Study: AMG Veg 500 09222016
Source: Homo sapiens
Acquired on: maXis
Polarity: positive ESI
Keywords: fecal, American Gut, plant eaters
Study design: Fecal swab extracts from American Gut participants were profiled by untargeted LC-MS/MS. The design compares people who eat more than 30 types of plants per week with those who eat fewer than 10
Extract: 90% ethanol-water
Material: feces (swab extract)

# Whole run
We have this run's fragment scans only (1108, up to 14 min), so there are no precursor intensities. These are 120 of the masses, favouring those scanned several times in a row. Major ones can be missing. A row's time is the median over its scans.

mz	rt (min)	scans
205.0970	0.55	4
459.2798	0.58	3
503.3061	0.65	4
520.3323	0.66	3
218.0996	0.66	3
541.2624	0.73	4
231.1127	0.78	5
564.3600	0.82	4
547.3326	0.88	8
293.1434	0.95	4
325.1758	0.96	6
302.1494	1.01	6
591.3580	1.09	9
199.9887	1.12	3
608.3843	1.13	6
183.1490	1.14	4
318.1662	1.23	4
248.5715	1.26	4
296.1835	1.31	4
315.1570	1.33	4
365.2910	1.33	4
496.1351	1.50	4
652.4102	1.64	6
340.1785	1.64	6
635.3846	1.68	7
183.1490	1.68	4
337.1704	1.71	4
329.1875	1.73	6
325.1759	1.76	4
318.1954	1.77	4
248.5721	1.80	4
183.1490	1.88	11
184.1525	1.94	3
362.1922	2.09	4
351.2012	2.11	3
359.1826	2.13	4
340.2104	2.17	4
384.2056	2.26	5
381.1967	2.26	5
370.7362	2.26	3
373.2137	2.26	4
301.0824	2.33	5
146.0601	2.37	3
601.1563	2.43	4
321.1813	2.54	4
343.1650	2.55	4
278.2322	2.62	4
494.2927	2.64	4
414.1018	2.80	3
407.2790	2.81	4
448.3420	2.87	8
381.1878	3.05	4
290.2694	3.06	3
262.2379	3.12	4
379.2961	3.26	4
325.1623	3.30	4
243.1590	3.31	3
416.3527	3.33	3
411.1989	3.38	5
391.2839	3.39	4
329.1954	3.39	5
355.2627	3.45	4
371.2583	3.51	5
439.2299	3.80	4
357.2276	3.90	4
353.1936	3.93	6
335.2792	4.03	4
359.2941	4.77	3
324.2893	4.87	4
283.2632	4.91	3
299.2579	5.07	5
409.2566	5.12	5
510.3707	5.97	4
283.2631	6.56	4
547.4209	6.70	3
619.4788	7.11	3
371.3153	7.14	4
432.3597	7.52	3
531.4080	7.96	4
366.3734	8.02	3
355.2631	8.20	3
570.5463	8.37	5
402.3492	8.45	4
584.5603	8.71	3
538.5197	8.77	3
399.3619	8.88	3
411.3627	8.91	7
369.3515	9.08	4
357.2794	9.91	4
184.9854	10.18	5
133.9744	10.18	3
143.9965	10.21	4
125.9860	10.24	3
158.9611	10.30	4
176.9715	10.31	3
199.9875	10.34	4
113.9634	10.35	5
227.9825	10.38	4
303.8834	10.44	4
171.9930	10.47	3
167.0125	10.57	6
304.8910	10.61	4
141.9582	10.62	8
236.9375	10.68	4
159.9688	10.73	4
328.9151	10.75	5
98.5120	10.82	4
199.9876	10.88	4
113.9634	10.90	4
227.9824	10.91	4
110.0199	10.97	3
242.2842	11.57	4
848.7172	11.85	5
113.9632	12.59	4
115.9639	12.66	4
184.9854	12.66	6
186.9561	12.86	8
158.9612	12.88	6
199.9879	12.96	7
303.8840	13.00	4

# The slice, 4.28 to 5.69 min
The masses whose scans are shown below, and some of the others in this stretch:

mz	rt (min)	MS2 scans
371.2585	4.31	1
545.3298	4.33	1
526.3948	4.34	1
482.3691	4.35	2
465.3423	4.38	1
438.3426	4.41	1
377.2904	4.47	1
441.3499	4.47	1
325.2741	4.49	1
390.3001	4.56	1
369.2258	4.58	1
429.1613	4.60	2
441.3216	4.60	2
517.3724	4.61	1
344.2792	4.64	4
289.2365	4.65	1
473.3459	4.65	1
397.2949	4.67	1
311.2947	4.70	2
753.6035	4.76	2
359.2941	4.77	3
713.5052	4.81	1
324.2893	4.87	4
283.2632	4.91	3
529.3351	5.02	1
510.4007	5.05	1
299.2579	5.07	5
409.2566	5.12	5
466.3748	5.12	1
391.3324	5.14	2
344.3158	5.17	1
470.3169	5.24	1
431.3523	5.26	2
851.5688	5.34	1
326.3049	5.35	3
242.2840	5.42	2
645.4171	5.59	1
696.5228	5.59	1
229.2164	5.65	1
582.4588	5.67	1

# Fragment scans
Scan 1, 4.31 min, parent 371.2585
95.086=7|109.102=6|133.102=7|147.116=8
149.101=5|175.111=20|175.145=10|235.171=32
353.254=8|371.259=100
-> Ion formula probably C24H35O3+.

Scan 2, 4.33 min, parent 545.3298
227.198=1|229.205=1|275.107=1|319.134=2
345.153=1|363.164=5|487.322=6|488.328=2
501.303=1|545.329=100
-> [M+Na]+ of C26H50O10; a weak lead is CCCCCCCCCCCC(=O)OCCOCCOCCOCCOCCOCCOCC(=O)O or something close to it. (p = 0.66).
Fragment ions:
  m/z 363.164 C16H27O9+
  m/z 487.322 C24H48NaO8+
  m/z 501.303 C24H46NaO9+
  m/z 545.329 C26H50NaO10+ (precursor)

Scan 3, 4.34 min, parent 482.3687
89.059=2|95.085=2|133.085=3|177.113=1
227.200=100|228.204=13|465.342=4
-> Likely CCCCCCCCCCCC(=O)OCCOCCOCCOCCOCCOCCO or a close isomer (C24H48O8, [M+NH4]+). (p = 0.77).
Fragment ions:
  m/z 227.200 C14H27O2+

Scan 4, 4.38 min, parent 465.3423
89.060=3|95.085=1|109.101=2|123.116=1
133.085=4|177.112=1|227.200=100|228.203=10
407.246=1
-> Elutes with scan 3, and the two masses fit one molecule, C24H48O8, as [M+NH4]+ there and [M+H]+ here. The ion is then C24H49O8+.
Fragment ions:
  m/z 133.085 C6H13O3+
  m/z 227.200 C14H27O2+

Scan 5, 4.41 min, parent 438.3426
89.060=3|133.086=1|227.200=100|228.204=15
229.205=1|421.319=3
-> Likely CCCCCCCCCCCC(=O)OCCOCCOCCOCCOCCO or a close isomer (C22H44O7, [M+NH4]+). (p = 0.75).
Fragment ions:
  m/z 227.200 C14H27O2+

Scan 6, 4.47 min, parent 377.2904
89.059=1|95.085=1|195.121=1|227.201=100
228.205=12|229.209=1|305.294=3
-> Ion C20H41O6+, likely [M+H]+ of C20H40O6; structure open. (p = 1.00). Likely class: Fatty Acyls.
Possible structures for C20H40O6 [M+H]+ (probability):
  2-[2-[2-(2-hydroxyethoxy)ethoxy]ethoxy]ethyl dodecanoate, CCCCCCCCCCCC(=O)OCCOCCOCCOCCO (0.48)
  other (0.52)
Fragment ions:
  m/z 227.201 C14H27O2+

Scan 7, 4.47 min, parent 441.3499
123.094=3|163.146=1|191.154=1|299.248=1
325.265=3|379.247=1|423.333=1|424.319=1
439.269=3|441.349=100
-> Unknown.

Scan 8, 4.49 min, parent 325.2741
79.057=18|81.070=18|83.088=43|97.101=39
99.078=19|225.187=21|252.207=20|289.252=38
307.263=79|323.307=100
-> Ion formula probably C20H37O3+. Much of the strong signal is not assigned to this ion.

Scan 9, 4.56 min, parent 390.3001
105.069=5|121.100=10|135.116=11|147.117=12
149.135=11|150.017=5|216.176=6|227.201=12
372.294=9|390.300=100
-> The ion is C24H40NO3+.

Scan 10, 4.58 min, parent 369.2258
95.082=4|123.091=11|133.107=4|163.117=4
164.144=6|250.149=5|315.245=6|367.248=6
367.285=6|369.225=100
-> Fragments with one fitting formula: 123.091 C7H11N2+.

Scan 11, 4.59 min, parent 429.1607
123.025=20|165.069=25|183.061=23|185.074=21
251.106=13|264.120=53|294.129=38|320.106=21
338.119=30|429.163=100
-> Not annotated.

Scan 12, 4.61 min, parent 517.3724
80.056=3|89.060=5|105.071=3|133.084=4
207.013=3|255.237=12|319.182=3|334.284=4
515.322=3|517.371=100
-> Ion formula probably C26H54NaO8+. This ion alone may not settle the call.

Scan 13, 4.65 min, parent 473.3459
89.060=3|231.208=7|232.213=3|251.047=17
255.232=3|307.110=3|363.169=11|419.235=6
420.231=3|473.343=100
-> No confident match or formula.

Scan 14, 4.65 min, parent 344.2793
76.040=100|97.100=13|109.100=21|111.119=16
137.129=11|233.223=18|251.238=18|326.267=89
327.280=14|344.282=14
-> The ion is C19H38NO4+. (p = 1.00).
Fragment ions:
  m/z 76.040 C2H6NO2+
  m/z 326.267 C19H36NO3+
  m/z 344.282 C19H38NO4+ (precursor)

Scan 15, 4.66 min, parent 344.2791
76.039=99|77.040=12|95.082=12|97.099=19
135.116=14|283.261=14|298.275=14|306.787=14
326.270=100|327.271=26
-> The ion is C19H38NO4+.

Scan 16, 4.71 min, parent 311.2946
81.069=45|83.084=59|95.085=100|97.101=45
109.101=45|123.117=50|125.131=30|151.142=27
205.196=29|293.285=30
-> The ion is C20H39O2+. (p = 1.00).
Fragment ions:
  m/z 81.069 C6H9+
  m/z 95.085 C7H11+
  m/z 97.101 C7H13+
  m/z 109.101 C8H13+
  m/z 123.117 C9H15+

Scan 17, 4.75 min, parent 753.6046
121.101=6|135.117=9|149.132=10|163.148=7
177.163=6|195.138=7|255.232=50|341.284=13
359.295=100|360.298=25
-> The ion is C48H81O6+. (p = 1.00). Likely class: Steroids and steroid derivatives.
Fragment ions:
  m/z 121.101 C9H13+
  m/z 135.117 C10H15+
  m/z 149.132 C11H17+
  m/z 163.148 C12H19+
  m/z 177.163 C13H21+
  m/z 195.138 C12H19O2+
  m/z 255.232 C16H31O2+
  m/z 341.284 C24H37O+
  m/z 359.295 C24H39O2+

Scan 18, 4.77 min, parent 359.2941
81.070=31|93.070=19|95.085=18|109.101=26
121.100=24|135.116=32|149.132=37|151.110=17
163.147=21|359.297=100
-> Fragments with one fitting formula: 163.147 C12H19+, 149.132 C11H17+, 109.101 C8H13+, 95.085 C7H11+, 93.070 C7H9+.

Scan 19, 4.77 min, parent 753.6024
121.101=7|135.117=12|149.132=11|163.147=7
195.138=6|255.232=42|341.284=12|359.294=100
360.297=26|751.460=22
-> The ion is C48H81O6+. (p = 1.00).
Fragment ions:
  m/z 121.101 C9H13+
  m/z 135.117 C10H15+
  m/z 149.132 C11H17+
  m/z 163.147 C12H19+
  m/z 195.138 C12H19O2+
  m/z 255.232 C16H31O2+
  m/z 341.284 C24H37O+
  m/z 359.294 C24H39O2+

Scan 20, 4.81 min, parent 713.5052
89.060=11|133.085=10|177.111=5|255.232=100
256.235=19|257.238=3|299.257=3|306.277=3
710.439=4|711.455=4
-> Likely CCCCCCCCCCCCCC(=O)OCCOCCOCCOCCOCCOCCOCCOCCOCCOCCOCCO or a close isomer (C36H72O13, [M+H]+). (p = 0.71).
Fragment ions:
  m/z 89.060 C4H9O2+
  m/z 133.085 C6H13O3+
  m/z 177.111 C8H17O4+
  m/z 255.232 C16H31O2+

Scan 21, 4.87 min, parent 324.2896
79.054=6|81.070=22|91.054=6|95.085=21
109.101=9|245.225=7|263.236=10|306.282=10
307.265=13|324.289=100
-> The ion is C20H38NO2+. (p = 1.00).
Fragment ions:
  m/z 79.054 C6H7+
  m/z 81.070 C6H9+
  m/z 91.054 C7H7+
  m/z 95.085 C7H11+
  m/z 109.101 C8H13+
  m/z 263.236 C18H31O+
  m/z 324.289 C20H38NO2+ (precursor)

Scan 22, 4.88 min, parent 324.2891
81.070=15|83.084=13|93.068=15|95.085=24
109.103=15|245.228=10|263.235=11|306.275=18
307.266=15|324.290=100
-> The ion is C20H38NO2+. A better scan would help confirm this.

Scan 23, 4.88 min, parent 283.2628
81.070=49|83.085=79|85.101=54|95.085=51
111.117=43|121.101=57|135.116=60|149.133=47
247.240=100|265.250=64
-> The ion is C18H35O2+. (p = 1.00).
Fragment ions:
  m/z 81.070 C6H9+
  m/z 83.085 C6H11+
  m/z 85.101 C6H13+
  m/z 95.085 C7H11+
  m/z 111.117 C8H15+
  m/z 121.101 C9H13+
  m/z 135.116 C10H15+
  m/z 149.133 C11H17+

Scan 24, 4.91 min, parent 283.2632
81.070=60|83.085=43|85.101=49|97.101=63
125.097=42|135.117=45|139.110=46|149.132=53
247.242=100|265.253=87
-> The ion is C18H35O2+. (p = 1.00).
Fragment ions:
  m/z 81.070 C6H9+
  m/z 83.085 C6H11+
  m/z 85.101 C6H13+
  m/z 97.101 C7H13+
  m/z 135.117 C10H15+
  m/z 149.132 C11H17+
  m/z 247.242 C18H31+

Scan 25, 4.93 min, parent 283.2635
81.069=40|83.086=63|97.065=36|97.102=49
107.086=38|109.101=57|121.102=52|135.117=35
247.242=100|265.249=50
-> The ion is C18H35O2+. (p = 1.00).
Fragment ions:
  m/z 81.069 C6H9+
  m/z 83.086 C6H11+
  m/z 97.065 C6H9O+
  m/z 97.102 C7H13+
  m/z 107.086 C8H11+
  m/z 109.101 C8H13+
  m/z 121.102 C9H13+
  m/z 135.117 C10H15+
  m/z 247.242 C18H31+

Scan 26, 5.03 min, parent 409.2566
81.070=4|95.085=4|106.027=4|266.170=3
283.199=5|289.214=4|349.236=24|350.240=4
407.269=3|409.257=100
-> Ion formula probably C21H38NaO6+. A better scan would help confirm this. (p = 0.73).
Fragment ions:
  m/z 81.070 C6H9+
  m/z 95.085 C7H11+
  m/z 289.214 C17H30NaO2+
  m/z 349.236 C21H33O4+
  m/z 409.257 C21H38NaO6+ (precursor)

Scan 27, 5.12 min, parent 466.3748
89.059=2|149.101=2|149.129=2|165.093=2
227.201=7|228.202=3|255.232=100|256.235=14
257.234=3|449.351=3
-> Candidate ion formulas, none certain: C24H52NO7+ 0.14.

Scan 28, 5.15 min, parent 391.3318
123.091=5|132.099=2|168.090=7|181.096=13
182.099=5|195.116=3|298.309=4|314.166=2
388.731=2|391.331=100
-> Fragments with one fitting formula: 123.091 C7H11N2+.

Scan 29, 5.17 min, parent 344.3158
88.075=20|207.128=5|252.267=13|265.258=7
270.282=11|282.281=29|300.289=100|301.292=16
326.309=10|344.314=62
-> The ion is C20H42NO3+. A better scan would help confirm this. (p = 0.91).
Fragment ions:
  m/z 88.075 C4H10NO+
  m/z 252.267 C17H34N+
  m/z 300.289 C18H38NO2+
  m/z 344.314 C20H42NO3+ (precursor)

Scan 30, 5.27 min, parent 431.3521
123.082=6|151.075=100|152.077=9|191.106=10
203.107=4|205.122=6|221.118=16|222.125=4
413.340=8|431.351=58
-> Ion C28H47O3+, likely [M+H]+ of C28H46O3; structure open. (p = 0.83).
Possible structures for C28H46O3 [M+H]+ (probability):
  Cc1c(O)cc2c(c1C)OC(C)(C(=O)CCC(C)CCCC(C)CCCC(C)C)CC2 (in silico) (0.08)
  Cc1c(O)cc2c(c1C)OC(C)(CCCC(C)CCCC(C)CCCC(C)C)CC2=O (0.04)
  other (0.88)
Fragment ions:
  m/z 151.075 C9H11O2+
  m/z 191.106 C12H15O2+
  m/z 203.107 C13H15O2+
  m/z 205.122 C13H17O2+
  m/z 413.340 C28H45O2+
  m/z 431.351 C28H47O3+ (precursor)

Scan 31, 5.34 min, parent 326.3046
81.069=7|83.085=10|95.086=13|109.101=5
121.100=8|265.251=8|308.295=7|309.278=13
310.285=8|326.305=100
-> Lipid NAE 18:1 (C20H39NO2, [M+H]+); chains and positions are not fixed. (p = 0.92).
Fragment ions:
  m/z 81.069 C6H9+
  m/z 83.085 C6H11+
  m/z 95.086 C7H11+
  m/z 109.101 C8H13+
  m/z 121.100 C9H13+
  m/z 265.251 C18H33O+
  m/z 308.295 C20H38NO+
  m/z 309.278 C20H37O2+
  m/z 326.305 C20H40NO2+ (precursor)

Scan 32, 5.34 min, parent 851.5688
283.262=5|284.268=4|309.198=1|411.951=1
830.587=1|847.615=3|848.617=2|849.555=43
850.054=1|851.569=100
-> Ion formula probably C42H84NaO15+. This ion alone may not settle the call.

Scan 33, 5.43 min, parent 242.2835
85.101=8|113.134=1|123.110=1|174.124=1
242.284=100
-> The ion is C16H36N+. (p = 1.00).
Fragment ions:
  m/z 85.101 C6H13+
  m/z 242.284 C16H36N+ (precursor)

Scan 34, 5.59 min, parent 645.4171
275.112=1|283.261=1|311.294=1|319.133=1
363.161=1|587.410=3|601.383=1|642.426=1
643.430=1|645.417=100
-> The ion is C32H62NaO11+. A better scan would help confirm this.

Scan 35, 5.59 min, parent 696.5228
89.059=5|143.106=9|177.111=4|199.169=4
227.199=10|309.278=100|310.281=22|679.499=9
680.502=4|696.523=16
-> [M+NH4]+ of C36H70O11; a weak lead is CCCCCCCCC=CCCCCCCCC(=O)OCCOCCOCCOCCOCCOCCOCCOCCOCCO or something close to it. (p = 0.54).
Fragment ions:
  m/z 89.059 C4H9O2+
  m/z 143.106 C8H15O2+
  m/z 309.278 C20H37O2+
  m/z 679.499 C36H71O11+
  m/z 696.523 C36H74NO11+ (precursor)

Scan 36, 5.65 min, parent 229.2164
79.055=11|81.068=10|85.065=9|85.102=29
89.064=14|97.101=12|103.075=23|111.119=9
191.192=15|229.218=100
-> Fragments with one fitting formula: 103.075 C5H11O2+, 97.101 C7H13+, 85.102 C6H13+, 85.065 C5H9O+.

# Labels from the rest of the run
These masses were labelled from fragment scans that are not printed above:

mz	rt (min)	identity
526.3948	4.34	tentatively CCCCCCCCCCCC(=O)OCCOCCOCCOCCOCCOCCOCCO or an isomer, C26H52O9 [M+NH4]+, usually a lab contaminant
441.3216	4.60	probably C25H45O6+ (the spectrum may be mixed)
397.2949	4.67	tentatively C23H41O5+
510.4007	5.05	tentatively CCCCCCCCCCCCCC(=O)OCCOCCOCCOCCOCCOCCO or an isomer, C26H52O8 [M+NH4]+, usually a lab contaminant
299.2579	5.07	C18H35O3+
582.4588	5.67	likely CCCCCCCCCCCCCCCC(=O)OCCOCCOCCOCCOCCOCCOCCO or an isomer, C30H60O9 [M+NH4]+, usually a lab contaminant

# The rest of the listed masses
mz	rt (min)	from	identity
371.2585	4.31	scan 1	tentatively C24H35O3+
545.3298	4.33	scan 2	tentatively CCCCCCCCCCCC(=O)OCCOCCOCCOCCOCCOCCOCC(=O)O or an isomer, C26H50O10 [M+Na]+, usually a lab contaminant
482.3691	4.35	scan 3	likely CCCCCCCCCCCC(=O)OCCOCCOCCOCCOCCOCCO or an isomer, C24H48O8 [M+NH4]+, usually a lab contaminant
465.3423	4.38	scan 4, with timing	probably [M+H]+ of the molecule that gives 482.3691 (likely CCCCCCCCCCCC(=O)OCCOCCOCCOCCOCCOCCO or an isomer), usually a lab contaminant
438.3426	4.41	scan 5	likely CCCCCCCCCCCC(=O)OCCOCCOCCOCCOCCO or an isomer, C22H44O7 [M+NH4]+, usually a lab contaminant
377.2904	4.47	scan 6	probably C20H40O6 [M+H]+
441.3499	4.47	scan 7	unknown
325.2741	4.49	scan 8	tentatively C20H37O3+ (the spectrum may be mixed)
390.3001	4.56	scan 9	probably C24H40NO3+
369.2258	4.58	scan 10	unknown
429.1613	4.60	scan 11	unknown
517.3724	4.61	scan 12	tentatively C26H54NaO8+
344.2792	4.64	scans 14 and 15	C19H38NO4+
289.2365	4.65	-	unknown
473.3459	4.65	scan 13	unknown
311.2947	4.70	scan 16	C20H39O2+
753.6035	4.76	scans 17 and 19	C48H81O6+
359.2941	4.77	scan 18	unknown
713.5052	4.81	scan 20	likely CCCCCCCCCCCCCC(=O)OCCOCCOCCOCCOCCOCCOCCOCCOCCOCCOCCO or an isomer, C36H72O13 [M+H]+, usually a lab contaminant
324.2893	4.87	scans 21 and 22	C20H38NO2+
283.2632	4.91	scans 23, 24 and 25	C18H35O2+
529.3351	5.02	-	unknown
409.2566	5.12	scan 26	tentatively C21H38NaO6+
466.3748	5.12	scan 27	unknown
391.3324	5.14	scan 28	unknown
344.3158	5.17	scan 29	probably C20H42NO3+
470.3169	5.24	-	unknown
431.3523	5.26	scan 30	probably C28H46O3 [M+H]+
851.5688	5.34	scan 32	tentatively C42H84NaO15+
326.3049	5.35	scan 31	NAE 18:1, C20H39NO2 [M+H]+
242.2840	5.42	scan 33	C16H36N+
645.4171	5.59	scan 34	probably C32H62NaO11+
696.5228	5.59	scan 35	tentatively CCCCCCCCC=CCCCCCCCC(=O)OCCOCCOCCOCCOCCOCCOCCOCCOCCO or an isomer, C36H70O11 [M+NH4]+, usually a lab contaminant
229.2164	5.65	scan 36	unknown

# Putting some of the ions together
- At 4.35 min, 2 masses probably come from one molecule, likely CCCCCCCCCCCC(=O)OCCOCCOCCOCCOCCOCCO or an isomer (C24H48O8), usually a lab contaminant: 482.3691 [M+NH4]+ and 465.3423 [M+H]+.